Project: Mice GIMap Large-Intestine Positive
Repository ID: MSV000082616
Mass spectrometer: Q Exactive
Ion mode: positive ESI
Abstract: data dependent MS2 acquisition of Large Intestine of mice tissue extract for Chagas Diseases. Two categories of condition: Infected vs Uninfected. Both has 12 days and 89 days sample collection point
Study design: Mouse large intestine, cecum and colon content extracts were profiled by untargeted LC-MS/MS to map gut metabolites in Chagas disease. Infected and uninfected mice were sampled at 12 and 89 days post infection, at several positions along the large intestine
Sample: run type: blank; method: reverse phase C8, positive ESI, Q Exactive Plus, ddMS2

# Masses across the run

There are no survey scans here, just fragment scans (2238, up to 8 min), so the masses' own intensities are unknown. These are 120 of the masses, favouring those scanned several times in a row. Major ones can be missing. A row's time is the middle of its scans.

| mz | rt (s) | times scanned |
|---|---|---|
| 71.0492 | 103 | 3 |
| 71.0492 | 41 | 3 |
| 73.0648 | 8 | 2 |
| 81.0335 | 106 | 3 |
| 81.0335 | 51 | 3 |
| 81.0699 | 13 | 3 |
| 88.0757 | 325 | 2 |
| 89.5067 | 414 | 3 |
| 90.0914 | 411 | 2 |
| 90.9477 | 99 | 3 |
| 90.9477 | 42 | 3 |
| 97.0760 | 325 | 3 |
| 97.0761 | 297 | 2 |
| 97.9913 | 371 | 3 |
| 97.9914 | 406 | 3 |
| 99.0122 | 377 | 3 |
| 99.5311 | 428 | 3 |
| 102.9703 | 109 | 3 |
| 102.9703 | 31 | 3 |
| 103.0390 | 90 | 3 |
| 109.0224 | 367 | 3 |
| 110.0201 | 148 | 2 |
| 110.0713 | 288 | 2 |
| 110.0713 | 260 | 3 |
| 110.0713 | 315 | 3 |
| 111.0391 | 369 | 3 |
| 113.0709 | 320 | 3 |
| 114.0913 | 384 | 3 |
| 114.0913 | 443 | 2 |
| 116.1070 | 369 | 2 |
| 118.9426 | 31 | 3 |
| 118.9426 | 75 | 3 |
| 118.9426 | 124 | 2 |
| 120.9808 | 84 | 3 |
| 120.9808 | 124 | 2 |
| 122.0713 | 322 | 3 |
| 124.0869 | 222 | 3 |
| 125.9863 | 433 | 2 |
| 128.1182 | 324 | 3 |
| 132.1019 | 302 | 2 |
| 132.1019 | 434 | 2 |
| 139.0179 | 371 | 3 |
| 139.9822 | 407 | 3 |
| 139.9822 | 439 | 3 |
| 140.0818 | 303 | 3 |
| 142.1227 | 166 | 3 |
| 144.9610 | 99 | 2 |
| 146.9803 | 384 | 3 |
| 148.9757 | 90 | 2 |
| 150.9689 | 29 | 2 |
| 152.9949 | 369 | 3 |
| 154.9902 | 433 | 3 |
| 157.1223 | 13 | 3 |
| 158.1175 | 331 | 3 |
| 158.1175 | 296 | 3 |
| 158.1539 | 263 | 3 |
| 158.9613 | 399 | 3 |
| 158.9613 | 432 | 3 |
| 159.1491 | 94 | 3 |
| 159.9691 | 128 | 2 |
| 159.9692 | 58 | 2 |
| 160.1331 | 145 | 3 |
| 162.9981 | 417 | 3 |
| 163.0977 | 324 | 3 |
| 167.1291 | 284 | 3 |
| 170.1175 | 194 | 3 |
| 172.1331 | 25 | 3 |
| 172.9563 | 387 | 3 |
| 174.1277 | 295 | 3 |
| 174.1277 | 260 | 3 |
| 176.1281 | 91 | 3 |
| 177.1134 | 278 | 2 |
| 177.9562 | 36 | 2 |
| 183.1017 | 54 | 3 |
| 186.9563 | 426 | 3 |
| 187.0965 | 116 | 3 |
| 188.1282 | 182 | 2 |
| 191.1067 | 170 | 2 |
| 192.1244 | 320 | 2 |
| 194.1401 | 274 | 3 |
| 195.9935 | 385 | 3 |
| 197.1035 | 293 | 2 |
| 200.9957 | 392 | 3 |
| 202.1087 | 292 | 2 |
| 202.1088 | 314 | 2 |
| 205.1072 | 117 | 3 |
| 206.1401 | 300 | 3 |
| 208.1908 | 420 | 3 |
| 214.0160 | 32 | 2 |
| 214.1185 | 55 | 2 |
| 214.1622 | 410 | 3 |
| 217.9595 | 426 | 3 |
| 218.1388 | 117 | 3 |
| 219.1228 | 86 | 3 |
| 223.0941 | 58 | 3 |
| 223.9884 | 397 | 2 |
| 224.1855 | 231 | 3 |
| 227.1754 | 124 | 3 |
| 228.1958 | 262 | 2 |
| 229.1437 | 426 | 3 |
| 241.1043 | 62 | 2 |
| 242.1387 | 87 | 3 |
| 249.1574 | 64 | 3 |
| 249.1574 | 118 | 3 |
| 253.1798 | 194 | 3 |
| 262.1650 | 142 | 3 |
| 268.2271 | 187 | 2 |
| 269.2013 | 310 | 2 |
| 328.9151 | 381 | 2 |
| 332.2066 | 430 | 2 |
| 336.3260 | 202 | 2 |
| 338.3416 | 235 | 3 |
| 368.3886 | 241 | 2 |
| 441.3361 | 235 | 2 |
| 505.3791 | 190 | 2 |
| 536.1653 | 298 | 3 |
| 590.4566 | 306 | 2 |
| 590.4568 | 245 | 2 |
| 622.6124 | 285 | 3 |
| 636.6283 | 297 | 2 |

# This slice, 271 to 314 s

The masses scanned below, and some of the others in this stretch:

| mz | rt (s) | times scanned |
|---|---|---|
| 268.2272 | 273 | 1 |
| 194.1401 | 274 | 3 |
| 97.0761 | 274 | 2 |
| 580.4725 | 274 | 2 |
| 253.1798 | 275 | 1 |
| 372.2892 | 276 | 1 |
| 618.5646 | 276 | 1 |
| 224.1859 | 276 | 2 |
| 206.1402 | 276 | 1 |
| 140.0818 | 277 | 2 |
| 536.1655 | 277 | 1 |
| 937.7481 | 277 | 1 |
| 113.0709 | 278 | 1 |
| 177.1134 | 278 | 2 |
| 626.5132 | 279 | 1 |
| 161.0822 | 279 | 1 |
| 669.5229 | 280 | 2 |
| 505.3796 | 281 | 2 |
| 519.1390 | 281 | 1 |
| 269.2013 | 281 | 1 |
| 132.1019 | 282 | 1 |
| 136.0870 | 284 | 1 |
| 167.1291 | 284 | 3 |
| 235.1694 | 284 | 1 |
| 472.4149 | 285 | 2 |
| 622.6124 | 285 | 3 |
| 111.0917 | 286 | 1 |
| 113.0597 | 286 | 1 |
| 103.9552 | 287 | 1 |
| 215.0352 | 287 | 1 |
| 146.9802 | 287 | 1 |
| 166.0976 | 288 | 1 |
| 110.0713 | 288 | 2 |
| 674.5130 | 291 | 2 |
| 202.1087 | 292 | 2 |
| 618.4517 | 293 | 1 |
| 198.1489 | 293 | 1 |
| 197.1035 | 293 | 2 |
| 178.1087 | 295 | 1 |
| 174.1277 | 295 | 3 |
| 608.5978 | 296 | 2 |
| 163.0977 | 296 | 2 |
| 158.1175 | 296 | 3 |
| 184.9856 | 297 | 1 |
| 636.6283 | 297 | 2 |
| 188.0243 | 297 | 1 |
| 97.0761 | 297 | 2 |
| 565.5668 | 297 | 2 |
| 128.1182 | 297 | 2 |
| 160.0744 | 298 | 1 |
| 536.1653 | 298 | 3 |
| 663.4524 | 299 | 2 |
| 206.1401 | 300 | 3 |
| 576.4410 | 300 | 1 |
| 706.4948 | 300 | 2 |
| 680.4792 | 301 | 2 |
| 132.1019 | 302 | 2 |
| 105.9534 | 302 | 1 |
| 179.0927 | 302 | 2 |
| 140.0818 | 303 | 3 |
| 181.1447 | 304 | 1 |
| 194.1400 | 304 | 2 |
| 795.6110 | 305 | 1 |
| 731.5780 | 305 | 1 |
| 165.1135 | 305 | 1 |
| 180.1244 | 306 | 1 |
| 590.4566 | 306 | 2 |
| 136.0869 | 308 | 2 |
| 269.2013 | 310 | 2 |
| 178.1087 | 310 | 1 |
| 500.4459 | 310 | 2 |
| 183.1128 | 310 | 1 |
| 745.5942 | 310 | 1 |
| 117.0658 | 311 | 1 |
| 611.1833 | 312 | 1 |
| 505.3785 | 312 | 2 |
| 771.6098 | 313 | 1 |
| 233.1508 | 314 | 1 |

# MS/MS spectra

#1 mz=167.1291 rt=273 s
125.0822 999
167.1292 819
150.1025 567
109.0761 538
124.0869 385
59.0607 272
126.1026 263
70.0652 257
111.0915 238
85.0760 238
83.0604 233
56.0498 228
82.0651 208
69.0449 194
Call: Ion formula C8H15N4+; adduct and structure open. Estimated probability 1.00.
Peaks:
167.1292 = precursor
150.1025 = C8H12N3+ (NH3 lost)
126.1026 = C6H12N3+ (C2H3N lost)
125.0822 = C5H9N4+ (C3H6 lost)
124.0869 = C6H10N3+ (C2H5N lost)
111.0915 = C6H11N2+ (C2H4N2 lost)
109.0761 = C6H9N2+ (C2H6N2 lost)
85.0760 = C4H9N2+ (C4H6N2 lost)
83.0604 = C4H7N2+ (C4H8N2 lost)
82.0651 = C5H8N+ (C3H7N3 lost)
70.0652 = C4H8N+ (C4H7N3 lost)
69.0449 = C3H5N2+ (C5H10N2 lost)
59.0607 = C2H7N2+
56.0498 = C3H6N+

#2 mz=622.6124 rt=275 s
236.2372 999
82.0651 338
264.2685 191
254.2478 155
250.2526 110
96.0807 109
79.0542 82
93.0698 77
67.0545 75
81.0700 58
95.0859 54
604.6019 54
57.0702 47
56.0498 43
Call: A weak lead: Cer 40:1;O2, C40H79NO3, [M+H]+. Estimated probability 0.60.
Peaks:
604.6019 = C40H78NO2+ (H2O lost)
264.2685 = C18H34N+
254.2478 = C16H32NO+
250.2526 = C17H32N+
236.2372 = C16H30N+
96.0807 = C6H10N+
95.0859 = C7H11+
93.0698 = C7H9+
82.0651 = C5H8N+
81.0700 = C6H9+
79.0542 = C6H7+
67.0545 = C5H7+
57.0702 = C4H9+
56.0498 = C3H6N+

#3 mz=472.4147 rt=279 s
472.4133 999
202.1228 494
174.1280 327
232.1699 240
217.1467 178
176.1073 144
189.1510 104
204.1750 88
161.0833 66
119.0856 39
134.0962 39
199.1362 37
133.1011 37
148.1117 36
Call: Ion formula probably C31H54NO2+. Estimated probability 0.51.
Peaks:
472.4133 = precursor
232.1699 = C15H22NO+
217.1467 = C14H19NO+•
204.1750 = C14H22N+
202.1228 = C13H16NO+
189.1510 = C13H19N+•
176.1073 = C11H14NO+
174.1280 = C12H16N+
161.0833 = C10H11NO+•
148.1117 = C10H14N+
134.0962 = C9H12N+
133.1011 = C10H13+
119.0856 = C9H11+

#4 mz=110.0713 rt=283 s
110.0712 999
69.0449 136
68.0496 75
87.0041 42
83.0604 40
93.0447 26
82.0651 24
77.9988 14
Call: Ion formula C5H8N3+; adduct and structure open. Estimated probability 1.00.
Peaks:
110.0712 = precursor
93.0447 = C5H5N2+ (NH3 lost)
83.0604 = C4H7N2+ (HCN lost)
69.0449 = C3H5N2+ (C2H3N lost)
68.0496 = C4H6N+ (CH2N2 lost)

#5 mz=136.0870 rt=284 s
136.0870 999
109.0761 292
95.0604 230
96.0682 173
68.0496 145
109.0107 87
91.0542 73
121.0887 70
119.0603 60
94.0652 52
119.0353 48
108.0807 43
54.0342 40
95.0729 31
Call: Ion formula C7H10N3+; adduct and structure open. Estimated probability 1.00.
Peaks:
136.0870 = precursor
119.0603 = C7H7N2+ (NH3 lost)
109.0761 = C6H9N2+ (HCN lost)
95.0604 = C5H7N2+ (C2H3N lost)
94.0652 = C6H8N+ (CH2N2 lost)
68.0496 = C4H6N+ (C3H4N2 lost)
54.0342 = C3H4N+ (C4H6N2 lost)

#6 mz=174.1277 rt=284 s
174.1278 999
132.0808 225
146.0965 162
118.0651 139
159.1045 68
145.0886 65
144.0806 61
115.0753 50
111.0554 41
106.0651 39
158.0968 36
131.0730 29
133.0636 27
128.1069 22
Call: Ion formula C12H16N+; adduct and structure open. Estimated probability 1.00.
Possible structures (probability):
2,2,4-Trimethyl-1,2-dihydroquinoline, CC1=CC(C)(C)Nc2ccccc21 as [M+H]+ 0.46
2-(1,2,3,4-tetrahydroquinolin-2-yl)propan-2-ol, CC(C)(O)C1CCc2ccccc2N1 as [M+H-H2O]+ 0.03
not listed 0.51
Peaks:
174.1278 = precursor
159.1045 = C11H13N+•
158.0968 = C11H12N+ (CH4 lost)
146.0965 = C10H12N+ (C2H4 lost)
145.0886 = C10H11N+•
144.0806 = C10H10N+ (C2H6 lost)
132.0808 = C9H10N+ (C3H6 lost)
131.0730 = C9H9N+•
118.0651 = C8H8N+ (C4H8 lost)
106.0651 = C7H8N+ (C5H8 lost)

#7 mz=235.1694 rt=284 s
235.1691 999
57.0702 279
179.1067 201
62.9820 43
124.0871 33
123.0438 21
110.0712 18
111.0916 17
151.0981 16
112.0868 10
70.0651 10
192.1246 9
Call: Likely 3,5-Ditert-butyl-4-hydroxybenzaldehyde, CC(C)(C)c1cc(C=O)cc(C(C)(C)C)c1O (C15H22O2, [M+H]+). Estimated probability 0.74.
Possible structures for C15H22O2 [M+H]+ (probability):
3,5-Ditert-butyl-4-hydroxybenzaldehyde, CC(C)(C)c1cc(C=O)cc(C(C)(C)C)c1O 0.74
3,5-Di-tert-butylsalicylaldehyde, CC(C)(C)c1cc(C=O)c(O)c(C(C)(C)C)c1 0.08
not listed 0.18
Peaks:
235.1691 = precursor
179.1067 = C11H15O2+ (piece *c1cc(C=O)cc(C(C)(C)C)c1O)
123.0438 = C7H7O2+
57.0702 = C4H9+ (piece *C(C)(C)C)

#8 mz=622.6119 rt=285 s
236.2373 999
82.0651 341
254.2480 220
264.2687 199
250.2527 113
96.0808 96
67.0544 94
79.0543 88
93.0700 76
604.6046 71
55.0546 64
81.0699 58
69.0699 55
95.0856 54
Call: A weak lead: Cer 40:1;O2, C40H79NO3, [M+H]+. Estimated probability 0.60.
Peaks:
264.2687 = C18H34N+
254.2480 = C16H32NO+
250.2527 = C17H32N+
236.2373 = C16H30N+
96.0808 = C6H10N+
95.0856 = C7H11+
93.0700 = C7H9+
82.0651 = C5H8N+
81.0699 = C6H9+
79.0543 = C6H7+
69.0699 = C5H9+
67.0544 = C5H7+
55.0546 = C4H7+

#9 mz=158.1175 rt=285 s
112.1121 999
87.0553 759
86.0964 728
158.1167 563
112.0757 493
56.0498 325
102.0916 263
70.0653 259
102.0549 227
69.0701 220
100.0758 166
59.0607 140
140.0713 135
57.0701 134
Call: Likely formula C8H15NO2 ([M+H]+, ion C8H16NO2+). Estimated probability 0.85.
Possible structures for C8H15NO2 [M+H]+ (probability):
2-(ethenylamino)-4-methylpentanoic acid, C=CNC(CC(C)C)C(=O)O 0.13
2-methyl-4-(2-methylpropyl)-1,3-oxazolidin-5-one, CC(C)CC1NC(C)OC1=O 0.04
not listed 0.83
Peaks:
158.1167 = precursor
112.1121 = C7H14N+ (CH2O2 lost)
112.0757 = C6H10NO+ (C2H6O lost)
102.0916 = C5H12NO+ (C3H4O lost)
102.0549 = C4H8NO2+ (C4H8 lost)
100.0758 = C5H10NO+ (C3H6O lost)
86.0964 = C5H12N+ (C3H4O2 lost)
70.0653 = C4H8N+ (C4H8O2 lost)
69.0701 = C5H9+ (C3H7NO2 lost)
57.0701 = C4H9+
56.0498 = C3H6N+

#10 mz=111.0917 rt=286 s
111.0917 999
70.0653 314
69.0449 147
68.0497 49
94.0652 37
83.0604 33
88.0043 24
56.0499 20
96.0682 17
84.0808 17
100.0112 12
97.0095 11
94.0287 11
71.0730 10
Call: Ion formula C6H11N2+; adduct and structure open. Estimated probability 1.00.
Peaks:
111.0917 = precursor
94.0652 = C6H8N+ (NH3 lost)
84.0808 = C5H10N+ (HCN lost)
83.0604 = C4H7N2+ (C2H4 lost)
70.0653 = C4H8N+ (C2H3N lost)
69.0449 = C3H5N2+ (C3H6 lost)
68.0497 = C4H6N+ (C2H5N lost)
56.0499 = C3H6N+ (C3H5N lost)

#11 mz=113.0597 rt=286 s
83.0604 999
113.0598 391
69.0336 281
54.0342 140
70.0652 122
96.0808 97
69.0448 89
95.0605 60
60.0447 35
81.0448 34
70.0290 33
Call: Small ions: 83.0604 C4H7N2+, 69.0448 C3H5N2+, 69.0336 C4H5O+, 54.0342 C3H4N+.

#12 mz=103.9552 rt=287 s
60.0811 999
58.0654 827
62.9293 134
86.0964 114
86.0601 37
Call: Unassigned.

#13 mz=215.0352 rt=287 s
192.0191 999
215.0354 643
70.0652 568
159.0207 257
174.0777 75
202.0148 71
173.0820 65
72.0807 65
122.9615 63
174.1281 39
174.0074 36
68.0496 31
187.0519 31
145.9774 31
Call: Probably not a sample metabolite as such: iron adduct ion, FeC6H13N3O2+. Estimated probability 0.89.

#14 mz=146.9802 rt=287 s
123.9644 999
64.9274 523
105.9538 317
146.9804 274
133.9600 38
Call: Reads as inorganic or metal-containing ion. Estimated probability 0.80.

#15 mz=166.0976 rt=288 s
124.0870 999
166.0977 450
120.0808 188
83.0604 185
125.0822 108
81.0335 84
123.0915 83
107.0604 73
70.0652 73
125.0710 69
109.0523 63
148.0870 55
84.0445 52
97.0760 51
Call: Likely formula C8H11N3O ([M+H]+, ion C8H12N3O+). Estimated probability 0.84.
Possible structures for C8H11N3O [M+H]+ (probability):
N-(2,5-dimethylpyrimidin-4-yl)acetamide, CC(=O)Nc1nc(C)ncc1C (in silico) 0.09
CC(=O)Nc1cnc(C)nc1C (in silico) 0.04
CC(=O)Nc1nc(C)cnc1C (in silico) 0.04
not listed 0.83
Peaks:
166.0977 = precursor
148.0870 = C8H10N3+ (H2O lost)
125.0710 = C6H9N2O+ (C2H3N lost)
124.0870 = C6H10N3+ (C2H2O lost)
123.0915 = C7H11N2+ (HNCO lost)
107.0604 = C6H7N2+ (C2H5NO lost)
97.0760 = C5H9N2+ (C3H3NO lost)
84.0445 = C4H6NO+ (C4H6N2 lost)
83.0604 = C4H7N2+ (C4H5NO lost)
81.0335 = C5H5O+ (C3H7N3 lost)
70.0652 = C4H8N+ (C4H4N2O lost)

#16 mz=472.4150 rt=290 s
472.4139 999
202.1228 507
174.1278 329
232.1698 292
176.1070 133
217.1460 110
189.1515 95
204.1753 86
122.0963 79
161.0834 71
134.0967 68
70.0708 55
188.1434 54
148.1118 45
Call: Ion formula probably C31H54NO2+. Estimated probability 0.51.
Peaks:
472.4139 = precursor
232.1698 = C15H22NO+
217.1460 = C14H19NO+•
204.1753 = C14H22N+
202.1228 = C13H16NO+
189.1515 = C13H19N+•
188.1434 = C13H18N+
176.1070 = C11H14NO+
174.1278 = C12H16N+
161.0834 = C10H11NO+•
148.1118 = C10H14N+
134.0967 = C9H12N+
122.0963 = C8H12N+

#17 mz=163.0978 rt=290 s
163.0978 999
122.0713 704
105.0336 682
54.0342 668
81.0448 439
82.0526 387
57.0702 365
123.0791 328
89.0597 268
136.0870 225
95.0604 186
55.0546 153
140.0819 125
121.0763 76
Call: Ion formula C8H11N4+; adduct and structure open. Estimated probability 1.00.
Peaks:
163.0978 = precursor
136.0870 = C7H10N3+ (HCN lost)
123.0791 = C6H9N3+•
122.0713 = C6H8N3+ (C2H3N lost)
121.0763 = C7H9N2+ (CH2N2 lost)
95.0604 = C5H7N2+ (C3H4N2 lost)
81.0448 = C4H5N2+ (C4H6N2 lost)
57.0702 = C4H9+
55.0546 = C4H7+
54.0342 = C3H4N+

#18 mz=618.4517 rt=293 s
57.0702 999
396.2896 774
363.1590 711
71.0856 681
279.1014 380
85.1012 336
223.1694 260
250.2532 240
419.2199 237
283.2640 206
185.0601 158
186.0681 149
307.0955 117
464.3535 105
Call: Ion formula probably C40H60NO4+. Estimated probability 0.62.
Peaks:
464.3535 = C31H46NO2+
396.2896 = C26H38NO2+
363.1590 = C23H23O4+
283.2640 = C18H35O2+
279.1014 = C18H15O3+
250.2532 = C17H32N+
223.1694 = C14H23O2+
186.0681 = C12H10O2+•
185.0601 = C12H9O2+
85.1012 = C6H13+
71.0856 = C5H11+
57.0702 = C4H9+

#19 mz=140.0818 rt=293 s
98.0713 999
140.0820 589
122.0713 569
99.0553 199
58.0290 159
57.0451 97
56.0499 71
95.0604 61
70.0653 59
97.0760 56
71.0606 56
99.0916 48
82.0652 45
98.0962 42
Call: Ion formula C6H10N3O+; adduct and structure open. Estimated probability 0.99.
Peaks:
140.0820 = precursor
122.0713 = C6H8N3+ (H2O lost)
99.0553 = C4H7N2O+ (C2H3N lost)
98.0713 = C4H8N3+ (C2H2O lost)
97.0760 = C5H9N2+ (HNCO lost)
95.0604 = C5H7N2+ (CH3NO lost)
82.0652 = C5H8N+ (CH2N2O lost)
71.0606 = C3H7N2+ (C3H3NO lost)
70.0653 = C4H8N+ (C2H2N2O lost)
58.0290 = C2H4NO+ (C4H6N2 lost)
57.0451 = C2H5N2+ (C4H5NO lost)
56.0499 = C3H6N+ (C3H4N2O lost)

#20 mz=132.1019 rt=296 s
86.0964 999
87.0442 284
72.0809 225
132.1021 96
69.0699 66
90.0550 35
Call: Tentatively Leucine, CC(C)CC(N)C(=O)O or a related isomer (C6H13NO2, [M+H]+). Estimated probability 0.53. Class: Carboxylic acids and derivatives.
Possible structures for C6H13NO2 [M+H]+ (probability):
Leucine, CC(C)CC(N)C(=O)O 0.26
Isoleucine, CCC(C)C(N)C(=O)O 0.09
not listed 0.65
Peaks:
132.1021 = precursor
87.0442 = C4H7O2+ (C2H7N lost)
86.0964 = C5H12N+ (CH2O2 lost)
72.0809 = C4H10N+ (C2H4O2 lost)
69.0699 = C5H9+ (CH5NO2 lost)

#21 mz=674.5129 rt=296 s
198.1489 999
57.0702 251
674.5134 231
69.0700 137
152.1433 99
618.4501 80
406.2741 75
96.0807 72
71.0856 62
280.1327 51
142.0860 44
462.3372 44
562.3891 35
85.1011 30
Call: Small ions: 152.1433 C10H18N+, 96.0807 C6H10N+, 71.0856 C5H11+, 69.0700 C5H9+, 57.0702 C4H9+. Tentative formulas, best first: C44H68NO4+ 0.12.

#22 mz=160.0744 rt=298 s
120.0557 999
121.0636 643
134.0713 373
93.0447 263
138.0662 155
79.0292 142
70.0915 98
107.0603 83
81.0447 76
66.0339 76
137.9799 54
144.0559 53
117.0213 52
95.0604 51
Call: Small ions: 144.0559 C8H6N3+, 120.0557 C6H6N3+, 93.0447 C5H5N2+, 66.0339 C4H4N+.

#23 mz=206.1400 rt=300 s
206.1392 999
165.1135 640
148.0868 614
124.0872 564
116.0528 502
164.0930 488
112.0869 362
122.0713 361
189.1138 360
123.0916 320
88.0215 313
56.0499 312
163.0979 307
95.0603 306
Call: Ion formula probably C10H16N5+. Estimated probability 0.87.
Peaks:
206.1392 = precursor
189.1138 = C10H13N4+ (NH3 lost)
165.1135 = C8H13N4+ (C2H3N lost)
164.0930 = C7H10N5+ (C3H6 lost)
163.0979 = C8H11N4+ (C2H5N lost)
148.0868 = C8H10N3+ (C2H6N2 lost)
124.0872 = C6H10N3+ (C4H6N2 lost)
123.0916 = C7H11N2+ (C3H5N3 lost)
122.0713 = C6H8N3+ (C4H8N2 lost)
112.0869 = C5H10N3+ (C5H6N2 lost)
95.0603 = C5H7N2+
56.0499 = C3H6N+

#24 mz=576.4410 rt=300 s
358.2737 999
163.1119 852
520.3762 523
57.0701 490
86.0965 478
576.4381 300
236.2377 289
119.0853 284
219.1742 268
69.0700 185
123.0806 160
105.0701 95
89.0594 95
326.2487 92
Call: Small ions: 163.1119 C11H15O+, 123.0806 C8H11O+, 119.0853 C9H11+, 105.0701 C8H9+, 89.0594 C4H9O2+, 86.0965 C5H12N+, 69.0700 C5H9+, 57.0701 C4H9+.

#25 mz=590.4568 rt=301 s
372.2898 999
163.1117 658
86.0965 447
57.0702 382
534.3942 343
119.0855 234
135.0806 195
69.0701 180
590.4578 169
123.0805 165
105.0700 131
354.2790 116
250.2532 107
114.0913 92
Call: Ion formula probably C39H60NO3+. Estimated probability 0.51.
Peaks:
590.4578 = precursor
534.3942 = C35H52NO3+ (C4H8 lost)
372.2898 = C24H38NO2+
354.2790 = C24H36NO+
250.2532 = C17H32N+
163.1117 = C11H15O+
135.0806 = C9H11O+
123.0805 = C8H11O+
119.0855 = C9H11+
114.0913 = C6H12NO+
105.0700 = C8H9+
86.0965 = C5H12N+
69.0701 = C5H9+
57.0702 = C4H9+

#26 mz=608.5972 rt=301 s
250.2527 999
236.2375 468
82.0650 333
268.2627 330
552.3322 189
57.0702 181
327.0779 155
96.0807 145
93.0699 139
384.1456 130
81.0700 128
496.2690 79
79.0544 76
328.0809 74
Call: Likely formula C39H77NO3 ([M+H]+, ion C39H78NO3+). Estimated probability 0.92.
Peaks:
268.2627 = C17H34NO+
250.2527 = C17H32N+
236.2375 = C16H30N+
96.0807 = C6H10N+
93.0699 = C7H9+
82.0650 = C5H8N+
81.0700 = C6H9+
79.0544 = C6H7+
57.0702 = C4H9+

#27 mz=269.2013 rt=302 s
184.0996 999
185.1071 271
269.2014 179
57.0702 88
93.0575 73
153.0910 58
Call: Best structure, with high confidence: 6PPD, CC(C)CC(C)Nc1ccc(Nc2ccccc2)cc1 (C18H24N2, [M+H]+). Estimated probability 0.97. Class: Organonitrogen compounds.
Possible structures for C18H24N2 [M+H]+ (probability):
6PPD, CC(C)CC(C)Nc1ccc(Nc2ccccc2)cc1 0.97
not listed 0.03
Peaks:
269.2014 = precursor
185.1071 = C12H13N2+ (C6H12 lost)
184.0996 = C12H12N2+•
57.0702 = C4H9+ (piece *CC(C)C)

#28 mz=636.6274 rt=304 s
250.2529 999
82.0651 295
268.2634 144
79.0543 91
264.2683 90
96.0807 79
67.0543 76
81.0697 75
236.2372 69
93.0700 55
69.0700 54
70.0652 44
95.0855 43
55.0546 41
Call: Likely formula C41H81NO3 ([M+H]+, ion C41H82NO3+). Estimated probability 0.88.
Peaks:
268.2634 = C17H34NO+
264.2683 = C18H34N+
250.2529 = C17H32N+
236.2372 = C16H30N+
96.0807 = C6H10N+
95.0855 = C7H11+
93.0700 = C7H9+
82.0651 = C5H8N+
81.0697 = C6H9+
79.0543 = C6H7+
70.0652 = C4H8N+
69.0700 = C5H9+
67.0543 = C5H7+
55.0546 = C4H7+

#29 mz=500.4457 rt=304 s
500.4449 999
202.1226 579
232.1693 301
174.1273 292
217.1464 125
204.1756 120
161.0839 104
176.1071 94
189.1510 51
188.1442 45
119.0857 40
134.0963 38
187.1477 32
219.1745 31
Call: Tentative formulas, best first: C33H58NO2+ 0.74. The first would be C33H57NO2 as [M+H]+. If C33H58NO2+: assigned product ions: 232.1693 C15H22NO+, 219.1745 C15H23O+, 204.1756 C14H22N+, 202.1226 C13H16NO+, 188.1442 C13H18N+, 187.1477 C14H19+, 176.1071 C11H14NO+, 174.1273 C12H16N+, 134.0963 C9H12N+, 119.0857 C9H11+.

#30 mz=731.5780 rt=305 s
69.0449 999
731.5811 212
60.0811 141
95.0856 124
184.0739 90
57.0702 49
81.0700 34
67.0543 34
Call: Ion formula probably C41H81NO7P+. What was isolated is the M+1 isotope of that ion.

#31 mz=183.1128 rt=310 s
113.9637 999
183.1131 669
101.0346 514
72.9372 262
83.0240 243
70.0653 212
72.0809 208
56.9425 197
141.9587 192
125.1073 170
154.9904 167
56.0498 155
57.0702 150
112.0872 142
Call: Ion formula probably C9H15N2O2+. Another ion of the same compound would help confirm this.

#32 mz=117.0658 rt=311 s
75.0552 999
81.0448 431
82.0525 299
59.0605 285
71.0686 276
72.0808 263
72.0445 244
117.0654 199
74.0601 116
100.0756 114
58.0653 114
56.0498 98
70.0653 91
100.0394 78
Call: Likely formula C4H8N2O2 ([M+H]+, ion C4H9N2O2+). Estimated probability 0.88.
Possible structures for C4H8N2O2 [M+H]+ (probability):
CC(=O)NNC(C)=O 0.06
N-Acetylglycinamide, CC(=O)NCC(N)=O 0.04
not listed 0.90
Peaks:
117.0654 = precursor
100.0394 = C4H6NO2+ (NH3 lost)
81.0448 = C4H5N2+ (2 H2O lost)
75.0552 = C2H7N2O+ (C2H2O lost)
74.0601 = C3H8NO+ (HNCO lost)
72.0445 = C3H6NO+ (CH3NO lost)
59.0605 = C2H7N2+ (C2H2O2 lost)
58.0653 = C3H8N+ (CHNO2 lost)
56.0498 = C3H6N+ (CH3NO2 lost)

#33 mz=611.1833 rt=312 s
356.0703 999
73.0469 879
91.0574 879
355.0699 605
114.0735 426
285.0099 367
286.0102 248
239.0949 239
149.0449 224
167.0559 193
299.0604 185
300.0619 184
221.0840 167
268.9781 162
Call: Reads as siloxane background ion. Estimated probability 0.95.

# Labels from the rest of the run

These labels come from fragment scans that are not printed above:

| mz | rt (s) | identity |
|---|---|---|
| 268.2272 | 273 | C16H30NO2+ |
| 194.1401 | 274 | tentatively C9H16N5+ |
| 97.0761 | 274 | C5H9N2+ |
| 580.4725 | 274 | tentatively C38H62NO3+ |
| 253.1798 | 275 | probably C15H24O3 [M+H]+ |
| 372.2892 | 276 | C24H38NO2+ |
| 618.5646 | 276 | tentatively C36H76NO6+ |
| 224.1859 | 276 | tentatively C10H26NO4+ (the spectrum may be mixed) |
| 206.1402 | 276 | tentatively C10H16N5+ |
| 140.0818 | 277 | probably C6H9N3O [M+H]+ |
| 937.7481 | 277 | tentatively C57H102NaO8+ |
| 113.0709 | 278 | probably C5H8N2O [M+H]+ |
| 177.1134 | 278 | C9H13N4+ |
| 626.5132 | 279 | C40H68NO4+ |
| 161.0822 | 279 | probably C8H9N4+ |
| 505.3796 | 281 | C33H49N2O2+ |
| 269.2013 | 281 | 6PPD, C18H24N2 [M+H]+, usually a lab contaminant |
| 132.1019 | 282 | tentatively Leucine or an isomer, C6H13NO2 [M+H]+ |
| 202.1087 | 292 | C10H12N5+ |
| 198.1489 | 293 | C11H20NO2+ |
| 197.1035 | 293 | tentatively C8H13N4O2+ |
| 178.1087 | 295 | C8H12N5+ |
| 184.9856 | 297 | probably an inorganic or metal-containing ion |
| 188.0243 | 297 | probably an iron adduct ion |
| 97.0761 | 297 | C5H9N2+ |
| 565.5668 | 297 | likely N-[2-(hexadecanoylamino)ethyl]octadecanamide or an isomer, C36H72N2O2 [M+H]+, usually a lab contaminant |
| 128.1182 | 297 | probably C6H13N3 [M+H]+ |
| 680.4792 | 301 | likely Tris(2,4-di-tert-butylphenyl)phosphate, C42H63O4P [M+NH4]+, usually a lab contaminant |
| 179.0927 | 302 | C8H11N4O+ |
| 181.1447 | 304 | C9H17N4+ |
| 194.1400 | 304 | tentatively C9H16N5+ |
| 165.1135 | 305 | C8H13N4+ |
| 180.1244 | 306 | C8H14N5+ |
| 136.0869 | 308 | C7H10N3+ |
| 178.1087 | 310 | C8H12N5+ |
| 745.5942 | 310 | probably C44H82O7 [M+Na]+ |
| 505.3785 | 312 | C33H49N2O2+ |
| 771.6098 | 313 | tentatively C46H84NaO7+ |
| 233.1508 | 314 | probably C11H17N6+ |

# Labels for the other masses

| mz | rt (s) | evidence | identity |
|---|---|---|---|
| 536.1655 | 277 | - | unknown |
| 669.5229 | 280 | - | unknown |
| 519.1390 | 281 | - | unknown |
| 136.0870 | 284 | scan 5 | C7H10N3+ |
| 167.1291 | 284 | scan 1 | C8H15N4+ |
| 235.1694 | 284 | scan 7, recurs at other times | likely 3,5-Ditert-butyl-4-hydroxybenzaldehyde, C15H22O2 [M+H]+, usually a lab contaminant (perhaps background, or a peak's tail) |
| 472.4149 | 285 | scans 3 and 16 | tentatively C31H54NO2+ |
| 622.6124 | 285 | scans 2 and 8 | tentatively Cer 40:1;O2, C40H79NO3 [M+H]+ |
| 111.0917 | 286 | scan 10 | C6H11N2+ |
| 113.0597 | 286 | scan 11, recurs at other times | unknown (perhaps background, or a peak's tail) |
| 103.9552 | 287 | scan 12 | unknown |
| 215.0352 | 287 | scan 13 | probably an iron adduct ion |
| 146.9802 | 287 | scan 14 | probably an inorganic or metal-containing ion |
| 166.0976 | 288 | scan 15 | probably C8H11N3O [M+H]+ |
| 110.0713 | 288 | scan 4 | C5H8N3+ |
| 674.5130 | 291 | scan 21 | unknown |
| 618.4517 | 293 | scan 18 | tentatively C40H60NO4+ |
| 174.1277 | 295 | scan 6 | C12H16N+ |
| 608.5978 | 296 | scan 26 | probably C39H77NO3 [M+H]+ |
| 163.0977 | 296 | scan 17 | C8H11N4+ |
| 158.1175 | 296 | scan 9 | probably C8H15NO2 [M+H]+ |
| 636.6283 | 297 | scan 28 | probably C41H81NO3 [M+H]+ |
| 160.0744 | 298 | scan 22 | unknown |
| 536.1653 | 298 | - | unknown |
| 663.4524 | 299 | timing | probably [M+H]+ of the molecule that gives 680.4792 (likely Tris(2,4-di-tert-butylphenyl)phosphate), usually a lab contaminant |
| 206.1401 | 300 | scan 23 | tentatively C10H16N5+ |
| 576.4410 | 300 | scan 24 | unknown |
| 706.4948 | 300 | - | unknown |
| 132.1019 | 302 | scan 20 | tentatively Leucine or an isomer, C6H13NO2 [M+H]+ |
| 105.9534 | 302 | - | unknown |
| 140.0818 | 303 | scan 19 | C6H10N3O+ |
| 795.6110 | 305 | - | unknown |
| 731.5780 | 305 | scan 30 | perhaps an isotope peak of C41H81NO7P+ |
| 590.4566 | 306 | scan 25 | tentatively C39H60NO3+ |
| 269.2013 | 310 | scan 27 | 6PPD, C18H24N2 [M+H]+, usually a lab contaminant |
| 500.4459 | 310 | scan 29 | unknown |
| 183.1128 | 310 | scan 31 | tentatively C9H15N2O2+ |
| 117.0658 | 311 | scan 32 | probably C4H8N2O2 [M+H]+ |
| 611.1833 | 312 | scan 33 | probably a siloxane background ion |

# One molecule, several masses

- At 301 s, 2 masses probably come from one molecule, likely Tris(2,4-di-tert-butylphenyl)phosphate (C42H63O4P), usually a lab contaminant: 680.4792 [M+NH4]+ and 663.4524 [M+H]+.